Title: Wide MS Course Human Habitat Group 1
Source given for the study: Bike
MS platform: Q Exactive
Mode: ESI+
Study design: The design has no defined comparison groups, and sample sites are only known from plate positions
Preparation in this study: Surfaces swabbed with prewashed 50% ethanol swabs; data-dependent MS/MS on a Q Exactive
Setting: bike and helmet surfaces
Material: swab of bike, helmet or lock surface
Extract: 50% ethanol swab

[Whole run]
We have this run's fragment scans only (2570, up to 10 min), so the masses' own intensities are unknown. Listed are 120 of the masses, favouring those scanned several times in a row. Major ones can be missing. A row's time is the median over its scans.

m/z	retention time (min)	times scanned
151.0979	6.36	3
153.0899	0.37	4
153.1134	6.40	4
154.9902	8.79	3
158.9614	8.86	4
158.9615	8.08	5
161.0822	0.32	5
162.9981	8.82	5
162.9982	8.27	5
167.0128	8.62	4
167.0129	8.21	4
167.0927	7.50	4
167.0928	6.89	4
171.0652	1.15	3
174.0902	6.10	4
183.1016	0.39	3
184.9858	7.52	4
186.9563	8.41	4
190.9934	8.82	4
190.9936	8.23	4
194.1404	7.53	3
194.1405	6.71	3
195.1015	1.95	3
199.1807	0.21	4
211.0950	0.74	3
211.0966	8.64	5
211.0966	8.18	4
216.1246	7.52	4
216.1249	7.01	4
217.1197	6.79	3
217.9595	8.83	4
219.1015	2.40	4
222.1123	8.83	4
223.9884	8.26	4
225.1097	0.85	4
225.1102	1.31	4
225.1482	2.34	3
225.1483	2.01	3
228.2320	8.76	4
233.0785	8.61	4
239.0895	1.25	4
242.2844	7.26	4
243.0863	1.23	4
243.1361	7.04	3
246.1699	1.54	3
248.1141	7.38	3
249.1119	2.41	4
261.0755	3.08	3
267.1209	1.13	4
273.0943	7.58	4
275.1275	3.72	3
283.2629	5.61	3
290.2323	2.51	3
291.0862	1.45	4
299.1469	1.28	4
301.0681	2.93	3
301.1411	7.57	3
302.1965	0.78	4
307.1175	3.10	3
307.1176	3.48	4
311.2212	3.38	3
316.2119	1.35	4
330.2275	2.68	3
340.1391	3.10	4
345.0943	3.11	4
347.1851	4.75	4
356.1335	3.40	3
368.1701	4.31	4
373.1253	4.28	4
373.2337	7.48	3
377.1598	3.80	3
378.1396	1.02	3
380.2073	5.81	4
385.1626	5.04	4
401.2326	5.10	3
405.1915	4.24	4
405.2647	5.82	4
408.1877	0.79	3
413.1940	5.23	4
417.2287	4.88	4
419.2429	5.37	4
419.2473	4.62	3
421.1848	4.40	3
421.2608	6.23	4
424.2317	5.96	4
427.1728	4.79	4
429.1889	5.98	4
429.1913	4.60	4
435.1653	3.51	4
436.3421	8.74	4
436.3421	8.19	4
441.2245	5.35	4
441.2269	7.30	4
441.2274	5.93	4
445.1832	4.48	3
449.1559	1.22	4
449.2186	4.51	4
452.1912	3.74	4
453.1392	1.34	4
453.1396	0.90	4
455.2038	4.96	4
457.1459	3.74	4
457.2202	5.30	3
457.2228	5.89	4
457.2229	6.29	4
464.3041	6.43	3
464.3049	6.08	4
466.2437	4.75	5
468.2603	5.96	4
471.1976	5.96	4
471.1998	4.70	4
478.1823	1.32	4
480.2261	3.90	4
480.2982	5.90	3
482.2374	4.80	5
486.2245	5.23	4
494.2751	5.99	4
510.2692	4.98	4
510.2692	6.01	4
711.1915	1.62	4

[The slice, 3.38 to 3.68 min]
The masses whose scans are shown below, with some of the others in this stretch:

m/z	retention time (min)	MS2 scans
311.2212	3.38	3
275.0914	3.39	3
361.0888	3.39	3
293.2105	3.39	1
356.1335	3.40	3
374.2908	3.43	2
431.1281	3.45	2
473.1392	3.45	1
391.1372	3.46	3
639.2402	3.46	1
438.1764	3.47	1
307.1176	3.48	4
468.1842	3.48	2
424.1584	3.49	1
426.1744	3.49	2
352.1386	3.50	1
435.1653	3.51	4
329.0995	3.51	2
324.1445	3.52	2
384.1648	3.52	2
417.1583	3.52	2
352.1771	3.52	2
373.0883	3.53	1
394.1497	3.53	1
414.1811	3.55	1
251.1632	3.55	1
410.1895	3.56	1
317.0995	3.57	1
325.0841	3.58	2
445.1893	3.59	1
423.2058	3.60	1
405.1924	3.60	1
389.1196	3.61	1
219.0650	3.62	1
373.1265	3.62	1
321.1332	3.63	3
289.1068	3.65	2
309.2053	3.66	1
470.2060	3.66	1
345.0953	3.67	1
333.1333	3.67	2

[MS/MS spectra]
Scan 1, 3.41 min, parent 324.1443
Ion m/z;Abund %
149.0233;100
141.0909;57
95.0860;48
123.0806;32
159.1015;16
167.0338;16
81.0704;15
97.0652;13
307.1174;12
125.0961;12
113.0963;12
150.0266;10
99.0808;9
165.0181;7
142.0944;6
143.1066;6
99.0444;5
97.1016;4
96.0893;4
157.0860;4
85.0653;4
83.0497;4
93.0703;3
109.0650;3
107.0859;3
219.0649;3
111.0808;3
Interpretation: Ion C16H22NO6+, likely [M+NH4]+ of C16H18O6; structure open.
Fragment ions:
- 81.0704 = C6H9+
- 95.0860 = C7H11+
- 97.0652 = C6H9O+
- 97.1016 = C7H13+
- 99.0444 = C5H7O2+
- 99.0808 = C6H11O+
- 113.0963 = C7H13O+
- 141.0909 = C8H13O2+
- 143.1066 = C8H15O2+
- 159.1015 = C8H15O3+
- 165.0181 = C8H5O4+
- 167.0338 = C8H7O4+
- 307.1174 = C16H19O6+ (loss of NH3)

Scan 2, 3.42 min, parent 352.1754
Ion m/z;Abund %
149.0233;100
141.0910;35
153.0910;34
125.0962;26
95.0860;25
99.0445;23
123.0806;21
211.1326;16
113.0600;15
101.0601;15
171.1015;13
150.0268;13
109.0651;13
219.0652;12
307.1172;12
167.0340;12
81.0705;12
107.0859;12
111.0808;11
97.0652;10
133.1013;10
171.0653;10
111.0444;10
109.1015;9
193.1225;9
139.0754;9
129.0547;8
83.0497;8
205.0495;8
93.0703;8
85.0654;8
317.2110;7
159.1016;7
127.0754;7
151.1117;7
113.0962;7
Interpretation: Tentative composition C18H26NO6+.
Fragment ions:
- 81.0705 = C6H9+
- 83.0497 = C5H7O+
- 85.0654 = C5H9O+
- 93.0703 = C7H9+
- 95.0860 = C7H11+
- 97.0652 = C6H9O+
- 99.0445 = C5H7O2+
- 101.0601 = C5H9O2+
- 107.0859 = C8H11+
- 109.0651 = C7H9O+
- 109.1015 = C8H13+
- 111.0444 = C6H7O2+
- 111.0808 = C7H11O+
- 113.0600 = C6H9O2+
- 113.0962 = C7H13O+
- 127.0754 = C7H11O2+
- 129.0547 = C6H9O3+
- 133.1013 = C10H13+
- 139.0754 = C8H11O2+
- 141.0910 = C8H13O2+
- 151.1117 = C10H15O+
- 153.0910 = C9H13O2+
- 159.1016 = C8H15O3+
- 167.0340 = C8H7O4+
- 171.0653 = C8H11O4+
- 171.1015 = C9H15O3+
- 193.1225 = C12H17O2+
- 205.0495 = C11H9O4+
- 211.1326 = C12H19O3+
- 219.0652 = C12H11O4+
- 307.1172 = C16H19O6+ (loss of C2H7N)

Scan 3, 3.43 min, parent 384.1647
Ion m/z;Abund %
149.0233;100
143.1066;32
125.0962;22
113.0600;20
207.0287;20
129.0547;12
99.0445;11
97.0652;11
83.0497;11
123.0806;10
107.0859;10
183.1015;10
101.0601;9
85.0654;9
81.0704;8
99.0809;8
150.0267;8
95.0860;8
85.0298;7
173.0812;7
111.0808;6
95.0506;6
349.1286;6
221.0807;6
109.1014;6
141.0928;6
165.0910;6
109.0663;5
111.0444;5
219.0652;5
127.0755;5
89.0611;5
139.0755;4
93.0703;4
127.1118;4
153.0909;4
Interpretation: Tentative composition C18H26NO8+.
Fragment ions:
- 81.0704 = C6H9+
- 83.0497 = C5H7O+
- 85.0654 = C5H9O+
- 93.0703 = C7H9+
- 95.0860 = C7H11+
- 97.0652 = C6H9O+
- 99.0445 = C5H7O2+
- 99.0809 = C6H11O+
- 101.0601 = C5H9O2+
- 107.0859 = C8H11+
- 109.1014 = C8H13+
- 111.0444 = C6H7O2+
- 111.0808 = C7H11O+
- 113.0600 = C6H9O2+
- 127.0755 = C7H11O2+
- 127.1118 = C8H15O+
- 129.0547 = C6H9O3+
- 139.0755 = C8H11O2+
- 143.1066 = C8H15O2+
- 153.0909 = C9H13O2+
- 165.0910 = C10H13O2+
- 173.0812 = C8H13O4+
- 183.1015 = C10H15O3+
- 207.0287 = C10H7O5+
- 219.0652 = C12H11O4+
- 221.0807 = C12H13O4+
- 349.1286 = C18H21O7+ (loss of H2O + NH3)

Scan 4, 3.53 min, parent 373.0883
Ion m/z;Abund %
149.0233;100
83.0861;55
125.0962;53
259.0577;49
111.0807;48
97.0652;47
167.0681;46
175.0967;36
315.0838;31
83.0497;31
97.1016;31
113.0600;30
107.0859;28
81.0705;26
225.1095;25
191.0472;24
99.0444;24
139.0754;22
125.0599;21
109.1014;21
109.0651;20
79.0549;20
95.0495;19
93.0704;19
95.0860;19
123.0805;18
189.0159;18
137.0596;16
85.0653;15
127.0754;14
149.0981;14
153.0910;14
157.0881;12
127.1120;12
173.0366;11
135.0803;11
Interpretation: Low-mass fragments fit 135.0803 C9H11O+, 127.1120 C8H15O+, 127.0754 C7H11O2+, 125.0599 C7H9O2+, 113.0600 C6H9O2+, 111.0807 C7H11O+, 109.1014 C8H13+, 109.0651 C7H9O+, 107.0859 C8H11+, 99.0444 C5H7O2+, 97.1016 C7H13+, 97.0652 C6H9O+, 95.0860 C7H11+, 95.0495 C6H7O+, 93.0704 C7H9+, 85.0653 C5H9O+, 83.0861 C6H11+, 83.0497 C5H7O+, 81.0705 C6H9+, 79.0549 C6H7+. Formula candidates: C17H18NaO8+ 0.21.

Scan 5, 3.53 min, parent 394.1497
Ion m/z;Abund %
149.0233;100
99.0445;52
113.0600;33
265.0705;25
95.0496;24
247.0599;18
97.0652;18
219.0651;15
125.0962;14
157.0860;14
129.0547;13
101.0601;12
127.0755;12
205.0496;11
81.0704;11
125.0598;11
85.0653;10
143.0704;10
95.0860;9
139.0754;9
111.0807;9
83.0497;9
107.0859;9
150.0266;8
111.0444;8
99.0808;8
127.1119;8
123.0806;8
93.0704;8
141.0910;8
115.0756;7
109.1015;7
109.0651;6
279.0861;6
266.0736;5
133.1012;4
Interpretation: Tentative composition C19H24NO8+.
Fragment ions:
- 81.0704 = C6H9+
- 83.0497 = C5H7O+
- 85.0653 = C5H9O+
- 93.0704 = C7H9+
- 95.0496 = C6H7O+
- 95.0860 = C7H11+
- 97.0652 = C6H9O+
- 99.0445 = C5H7O2+
- 99.0808 = C6H11O+
- 101.0601 = C5H9O2+
- 107.0859 = C8H11+
- 109.0651 = C7H9O+
- 109.1015 = C8H13+
- 111.0444 = C6H7O2+
- 111.0807 = C7H11O+
- 113.0600 = C6H9O2+
- 115.0756 = C6H11O2+
- 125.0598 = C7H9O2+
- 127.0755 = C7H11O2+
- 127.1119 = C8H15O+
- 129.0547 = C6H9O3+
- 133.1012 = C10H13+
- 139.0754 = C8H11O2+
- 141.0910 = C8H13O2+
- 143.0704 = C7H11O3+
- 157.0860 = C8H13O3+
- 205.0496 = C11H9O4+
- 219.0651 = C12H11O4+
- 247.0599 = C13H11O5+
- 265.0705 = C13H13O6+
- 279.0861 = C14H15O6+

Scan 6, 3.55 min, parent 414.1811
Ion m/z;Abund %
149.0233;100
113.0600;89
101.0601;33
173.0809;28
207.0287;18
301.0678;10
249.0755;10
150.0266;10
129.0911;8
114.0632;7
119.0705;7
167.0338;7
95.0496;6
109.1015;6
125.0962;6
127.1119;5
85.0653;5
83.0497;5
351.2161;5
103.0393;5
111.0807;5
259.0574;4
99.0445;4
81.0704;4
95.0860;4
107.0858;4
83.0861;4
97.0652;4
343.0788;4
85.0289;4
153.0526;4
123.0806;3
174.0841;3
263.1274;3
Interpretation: Low-mass fragments fit 129.0911 C7H13O2+, 127.1119 C8H15O+, 119.0705 C5H11O3+, 113.0600 C6H9O2+, 109.1015 C8H13+, 101.0601 C5H9O2+, 95.0496 C6H7O+, 85.0653 C5H9O+, 83.0497 C5H7O+. Formula candidates: C16H34NO7P2+ 0.36.

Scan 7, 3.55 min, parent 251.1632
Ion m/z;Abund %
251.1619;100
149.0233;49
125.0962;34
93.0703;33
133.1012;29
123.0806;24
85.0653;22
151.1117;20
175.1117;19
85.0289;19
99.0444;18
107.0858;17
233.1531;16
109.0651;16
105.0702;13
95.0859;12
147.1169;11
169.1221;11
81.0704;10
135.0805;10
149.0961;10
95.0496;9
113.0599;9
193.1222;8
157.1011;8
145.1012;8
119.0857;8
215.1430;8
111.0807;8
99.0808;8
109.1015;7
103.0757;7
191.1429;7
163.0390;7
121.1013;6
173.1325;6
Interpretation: Precursor loses H2O to 233.1531, 2 H2O to 215.1430, C2H4O2 to 191.1429. Low-mass fragments fit 173.1325 C13H17+, 151.1117 C10H15O+, 149.0961 C10H13O+, 147.1169 C11H15+, 145.1012 C11H13+, 135.0805 C9H11O+, 133.1012 C10H13+, 121.1013 C9H13+, 119.0857 C9H11+, 113.0599 C6H9O2+, 111.0807 C7H11O+, 109.1015 C8H13+, 109.0651 C7H9O+, 107.0858 C8H11+, 105.0702 C8H9+, 103.0757 C5H11O2+, 99.0808 C6H11O+, 99.0444 C5H7O2+, 95.0859 C7H11+, 95.0496 C6H7O+, 93.0703 C7H9+, 85.0653 C5H9O+, 85.0289 C4H5O2+, 81.0704 C6H9+.

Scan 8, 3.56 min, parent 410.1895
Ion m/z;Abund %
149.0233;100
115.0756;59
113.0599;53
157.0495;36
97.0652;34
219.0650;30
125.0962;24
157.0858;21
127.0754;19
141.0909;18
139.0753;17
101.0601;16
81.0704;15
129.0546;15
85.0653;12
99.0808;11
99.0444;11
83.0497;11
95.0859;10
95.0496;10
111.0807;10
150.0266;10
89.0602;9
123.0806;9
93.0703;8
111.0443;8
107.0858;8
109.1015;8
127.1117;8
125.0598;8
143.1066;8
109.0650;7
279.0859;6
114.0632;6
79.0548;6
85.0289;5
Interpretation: Low-mass fragments fit 157.0858 C8H13O3+, 143.1066 C8H15O2+, 141.0909 C8H13O2+, 129.0546 C6H9O3+, 127.1117 C8H15O+, 127.0754 C7H11O2+, 125.0598 C7H9O2+, 115.0756 C6H11O2+, 113.0599 C6H9O2+, 111.0807 C7H11O+, 111.0443 C6H7O2+, 109.1015 C8H13+, 109.0650 C7H9O+, 107.0858 C8H11+, 101.0601 C5H9O2+, 99.0808 C6H11O+, 99.0444 C5H7O2+, 97.0652 C6H9O+, 95.0859 C7H11+, 95.0496 C6H7O+, 93.0703 C7H9+, 89.0602 C4H9O2+, 85.0653 C5H9O+, 85.0289 C4H5O2+, 83.0497 C5H7O+, 81.0704 C6H9+, 79.0548 C6H7+. Formula candidates: C17H29N3NaO7+ 0.15.

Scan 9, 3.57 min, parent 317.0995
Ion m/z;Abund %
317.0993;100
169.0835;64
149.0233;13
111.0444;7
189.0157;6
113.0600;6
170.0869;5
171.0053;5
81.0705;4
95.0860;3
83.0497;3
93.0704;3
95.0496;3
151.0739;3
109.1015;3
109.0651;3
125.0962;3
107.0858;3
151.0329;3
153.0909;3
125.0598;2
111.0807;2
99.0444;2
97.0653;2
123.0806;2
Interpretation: Tentative composition C15H18NaO6+.
Chance of each structure for C15H18O6 [M+Na]+:
- 2-(4-carboxy-2-ethylbutoxy)carbonylbenzoic acid, CCC(CCC(=O)O)COC(=O)c1ccccc1C(=O)O, p=14%
- 2-(2-methoxycarbonyl-2-methylbutoxy)carbonylbenzoic acid, CCC(C)(COC(=O)c1ccccc1C(=O)O)C(=O)OC, p=5%
- 2-(6-carboxyhexoxycarbonyl)benzoic acid, O=C(O)CCCCCCOC(=O)c1ccccc1C(=O)O, p=5%
- 2-(5-carboxyhexoxycarbonyl)benzoic acid, CC(CCCCOC(=O)c1ccccc1C(=O)O)C(=O)O, p=4%
- not listed, p=72%
Fragment ions:
- 81.0705 = C6H9+
- 83.0497 = C5H7O+
- 93.0704 = C7H9+
- 95.0496 = C6H7O+
- 95.0860 = C7H11+
- 107.0858 = C8H11+
- 109.0651 = C7H9O+
- 109.1015 = C8H13+
- 111.0444 = C6H7O2+
- 113.0600 = C6H9O2+
- 151.0739 = C7H12NaO2+
- 153.0909 = C9H13O2+
- 169.0835 = C7H14NaO3+
- 189.0157 = C8H6NaO4+
- 317.0993 = C15H18NaO6+ (precursor)

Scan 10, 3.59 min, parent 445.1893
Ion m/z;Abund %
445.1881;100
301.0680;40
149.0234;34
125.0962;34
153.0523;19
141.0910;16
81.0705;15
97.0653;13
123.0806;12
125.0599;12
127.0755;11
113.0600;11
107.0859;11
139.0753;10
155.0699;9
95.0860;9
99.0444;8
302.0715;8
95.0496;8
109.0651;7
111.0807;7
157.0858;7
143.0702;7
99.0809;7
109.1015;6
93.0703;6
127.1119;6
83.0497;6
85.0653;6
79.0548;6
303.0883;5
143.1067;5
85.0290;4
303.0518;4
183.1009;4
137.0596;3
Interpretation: Low-mass fragments fit 157.0858 C8H13O3+, 143.1067 C8H15O2+, 143.0702 C7H11O3+, 141.0910 C8H13O2+, 127.1119 C8H15O+, 127.0755 C7H11O2+, 125.0599 C7H9O2+, 113.0600 C6H9O2+, 111.0807 C7H11O+, 109.1015 C8H13+, 109.0651 C7H9O+, 107.0859 C8H11+, 99.0809 C6H11O+, 99.0444 C5H7O2+, 97.0653 C6H9O+, 95.0860 C7H11+, 95.0496 C6H7O+, 93.0703 C7H9+, 85.0653 C5H9O+, 85.0290 C4H5O2+, 83.0497 C5H7O+, 81.0705 C6H9+, 79.0548 C6H7+.

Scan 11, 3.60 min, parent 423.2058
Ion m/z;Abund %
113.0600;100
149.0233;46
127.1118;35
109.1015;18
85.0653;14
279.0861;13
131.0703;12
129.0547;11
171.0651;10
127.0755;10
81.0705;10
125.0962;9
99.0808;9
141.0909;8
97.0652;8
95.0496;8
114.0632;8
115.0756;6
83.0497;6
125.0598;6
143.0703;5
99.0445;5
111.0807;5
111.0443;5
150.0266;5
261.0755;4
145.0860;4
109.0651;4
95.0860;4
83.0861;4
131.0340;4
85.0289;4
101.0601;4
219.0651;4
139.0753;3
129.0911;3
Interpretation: Low-mass fragments fit 143.0703 C7H11O3+, 141.0909 C8H13O2+, 131.0703 C6H11O3+, 129.0547 C6H9O3+, 127.1118 C8H15O+, 127.0755 C7H11O2+, 125.0598 C7H9O2+, 115.0756 C6H11O2+, 113.0600 C6H9O2+, 109.1015 C8H13+, 99.0808 C6H11O+, 97.0652 C6H9O+, 95.0496 C6H7O+, 85.0653 C5H9O+, 83.0497 C5H7O+, 81.0705 C6H9+. Formula candidates: C20H31N4O4S+ 0.13.

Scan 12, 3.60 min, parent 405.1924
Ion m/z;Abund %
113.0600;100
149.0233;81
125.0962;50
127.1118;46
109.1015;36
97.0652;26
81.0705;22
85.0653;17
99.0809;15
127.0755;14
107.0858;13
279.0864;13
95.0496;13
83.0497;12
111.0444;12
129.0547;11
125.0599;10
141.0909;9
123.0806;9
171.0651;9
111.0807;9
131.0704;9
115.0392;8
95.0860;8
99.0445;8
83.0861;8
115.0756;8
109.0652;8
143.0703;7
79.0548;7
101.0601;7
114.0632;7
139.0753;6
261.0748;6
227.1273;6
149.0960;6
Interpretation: Tentative composition C22H29O7+.
Fragment ions:
- 79.0548 = C6H7+
- 81.0705 = C6H9+
- 83.0497 = C5H7O+
- 83.0861 = C6H11+
- 85.0653 = C5H9O+
- 95.0496 = C6H7O+
- 95.0860 = C7H11+
- 97.0652 = C6H9O+
- 99.0445 = C5H7O2+
- 99.0809 = C6H11O+
- 101.0601 = C5H9O2+
- 107.0858 = C8H11+
- 109.0652 = C7H9O+
- 109.1015 = C8H13+
- 111.0444 = C6H7O2+
- 111.0807 = C7H11O+
- 113.0600 = C6H9O2+
- 115.0392 = C5H7O3+
- 115.0756 = C6H11O2+
- 125.0599 = C7H9O2+
- 127.0755 = C7H11O2+
- 127.1118 = C8H15O+
- 129.0547 = C6H9O3+
- 131.0704 = C6H11O3+
- 139.0753 = C8H11O2+
- 141.0909 = C8H13O2+
- 143.0703 = C7H11O3+
- 149.0960 = C10H13O+
- 171.0651 = C8H11O4+
- 227.1273 = C12H19O4+
- 261.0748 = C14H13O5+
- 279.0864 = C14H15O6+

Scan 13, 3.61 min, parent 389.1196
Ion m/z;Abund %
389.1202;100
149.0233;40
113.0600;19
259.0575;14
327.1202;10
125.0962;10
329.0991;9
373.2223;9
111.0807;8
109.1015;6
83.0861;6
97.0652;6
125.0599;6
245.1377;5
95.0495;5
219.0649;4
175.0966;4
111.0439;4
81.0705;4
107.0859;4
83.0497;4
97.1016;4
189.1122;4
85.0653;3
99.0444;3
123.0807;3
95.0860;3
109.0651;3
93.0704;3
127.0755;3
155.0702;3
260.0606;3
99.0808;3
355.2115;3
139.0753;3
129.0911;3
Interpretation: Tentative composition C18H22NaO8+. Another ion of the same compound would help confirm this.
Fragment ions:
- 81.0705 = C6H9+
- 83.0497 = C5H7O+
- 83.0861 = C6H11+
- 85.0653 = C5H9O+
- 93.0704 = C7H9+
- 95.0495 = C6H7O+
- 95.0860 = C7H11+
- 97.0652 = C6H9O+
- 97.1016 = C7H13+
- 99.0444 = C5H7O2+
- 99.0808 = C6H11O+
- 107.0859 = C8H11+
- 109.0651 = C7H9O+
- 109.1015 = C8H13+
- 111.0439 = C6H7O2+
- 111.0807 = C7H11O+
- 113.0600 = C6H9O2+
- 125.0599 = C7H9O2+
- 127.0755 = C7H11O2+
- 129.0911 = C7H13O2+
- 139.0753 = C8H11O2+
- 155.0702 = C8H11O3+
- 175.0966 = C8H15O4+
- 189.1122 = C9H17O4+
- 219.0649 = C12H11O4+
- 259.0575 = C12H12NaO5+
- 327.1202 = C17H20NaO5+ (loss of CH2O3)
- 329.0991 = C16H18NaO6+ (loss of C2H4O2)
- 389.1202 = C18H22NaO8+ (precursor)

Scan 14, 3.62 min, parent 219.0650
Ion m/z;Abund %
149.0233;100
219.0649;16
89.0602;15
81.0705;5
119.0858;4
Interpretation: The ion is C12H11O4+.

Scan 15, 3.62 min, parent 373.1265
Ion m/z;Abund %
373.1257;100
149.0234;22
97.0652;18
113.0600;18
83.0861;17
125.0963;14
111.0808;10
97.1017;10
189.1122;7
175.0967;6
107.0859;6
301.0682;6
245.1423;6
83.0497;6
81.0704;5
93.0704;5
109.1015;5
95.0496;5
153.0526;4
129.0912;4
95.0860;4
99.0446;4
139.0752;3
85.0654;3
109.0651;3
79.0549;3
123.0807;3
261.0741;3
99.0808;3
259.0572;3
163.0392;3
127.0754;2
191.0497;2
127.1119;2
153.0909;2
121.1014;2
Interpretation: Low-mass fragments fit 129.0912 C7H13O2+, 127.1119 C8H15O+, 127.0754 C7H11O2+, 121.1014 C9H13+, 113.0600 C6H9O2+, 111.0808 C7H11O+, 109.1015 C8H13+, 109.0651 C7H9O+, 107.0859 C8H11+, 99.0808 C6H11O+, 99.0446 C5H7O2+, 97.1017 C7H13+, 97.0652 C6H9O+, 95.0860 C7H11+, 95.0496 C6H7O+, 93.0704 C7H9+, 85.0654 C5H9O+, 83.0861 C6H11+, 83.0497 C5H7O+, 81.0704 C6H9+, 79.0549 C6H7+. Formula candidates: C18H22NaO7+ 0.14.

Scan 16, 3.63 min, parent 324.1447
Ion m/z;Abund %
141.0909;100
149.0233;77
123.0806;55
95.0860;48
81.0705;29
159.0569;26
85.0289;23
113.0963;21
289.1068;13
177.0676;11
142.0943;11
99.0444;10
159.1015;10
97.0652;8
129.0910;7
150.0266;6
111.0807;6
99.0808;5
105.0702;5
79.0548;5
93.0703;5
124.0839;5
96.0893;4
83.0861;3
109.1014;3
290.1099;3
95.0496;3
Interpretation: Ion C16H22NO6+, likely [M+NH4]+ of C16H18O6; structure open. Class: Benzene and substituted derivatives.
Fragment ions:
- 79.0548 = C6H7+
- 81.0705 = C6H9+
- 85.0289 = C4H5O2+
- 93.0703 = C7H9+
- 95.0860 = C7H11+
- 97.0652 = C6H9O+
- 99.0444 = C5H7O2+
- 99.0808 = C6H11O+
- 105.0702 = C8H9+
- 111.0807 = C7H11O+
- 113.0963 = C7H13O+
- 129.0910 = C7H13O2+
- 141.0909 = C8H13O2+
- 159.1015 = C8H15O3+
- 289.1068 = C16H17O5+ (loss of H2O + NH3)

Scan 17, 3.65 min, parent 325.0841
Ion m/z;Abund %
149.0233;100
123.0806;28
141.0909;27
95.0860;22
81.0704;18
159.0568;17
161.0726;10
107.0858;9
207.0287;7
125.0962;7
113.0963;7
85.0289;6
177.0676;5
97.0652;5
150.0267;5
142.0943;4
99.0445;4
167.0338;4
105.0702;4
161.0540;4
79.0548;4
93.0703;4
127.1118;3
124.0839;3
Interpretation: Low-mass fragments fit 141.0909 C8H13O2+, 113.0963 C7H13O+, 107.0858 C8H11+, 95.0860 C7H11+, 85.0289 C4H5O2+, 81.0704 C6H9+. Formula candidates: C15H18O6P+ 0.09.

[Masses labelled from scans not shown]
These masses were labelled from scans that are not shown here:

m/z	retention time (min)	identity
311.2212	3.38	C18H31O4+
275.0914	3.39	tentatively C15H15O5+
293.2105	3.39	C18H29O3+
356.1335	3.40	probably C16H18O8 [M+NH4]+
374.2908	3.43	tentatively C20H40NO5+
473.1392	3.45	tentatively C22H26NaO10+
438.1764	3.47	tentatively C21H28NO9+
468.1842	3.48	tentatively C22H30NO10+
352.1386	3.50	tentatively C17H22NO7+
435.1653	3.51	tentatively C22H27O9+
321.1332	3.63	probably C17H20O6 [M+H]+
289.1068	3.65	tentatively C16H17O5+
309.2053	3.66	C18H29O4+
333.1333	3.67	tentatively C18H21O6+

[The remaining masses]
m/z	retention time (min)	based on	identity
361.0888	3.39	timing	probably [M+Na]+ of the molecule that gives 356.1335 (C16H18O8)
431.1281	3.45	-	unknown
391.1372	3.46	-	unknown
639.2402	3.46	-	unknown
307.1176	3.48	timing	probably [M+H]+ of the molecule that gives 324.1445 (C16H18O6)
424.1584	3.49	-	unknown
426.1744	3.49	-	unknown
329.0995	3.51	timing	probably [M+Na]+ of the molecule that gives 324.1445 (C16H18O6)
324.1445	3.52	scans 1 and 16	probably C16H18O6 [M+NH4]+
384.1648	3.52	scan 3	tentatively C18H26NO8+
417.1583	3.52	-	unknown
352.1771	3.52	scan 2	tentatively C18H26NO6+
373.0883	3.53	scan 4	unknown
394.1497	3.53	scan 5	tentatively C19H24NO8+
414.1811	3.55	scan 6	unknown
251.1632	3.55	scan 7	unknown
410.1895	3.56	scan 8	unknown
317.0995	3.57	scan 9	tentatively C15H18NaO6+
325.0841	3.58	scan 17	unknown
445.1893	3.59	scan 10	unknown
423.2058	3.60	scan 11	unknown
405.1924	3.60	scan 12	tentatively C22H29O7+
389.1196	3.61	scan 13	tentatively C18H22NaO8+
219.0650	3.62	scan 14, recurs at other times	C12H11O4+ (perhaps background, or a peak's tail)
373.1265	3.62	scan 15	unknown
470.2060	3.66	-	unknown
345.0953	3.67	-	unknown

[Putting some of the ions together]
- At 3.40 min, 2 masses probably come from one molecule, C16H18O8: 356.1335 [M+NH4]+ and 361.0888 [M+Na]+.
- At 3.52 min, 3 masses probably come from one molecule, C16H18O6: 324.1445 [M+NH4]+, 307.1176 [M+H]+ and 329.0995 [M+Na]+.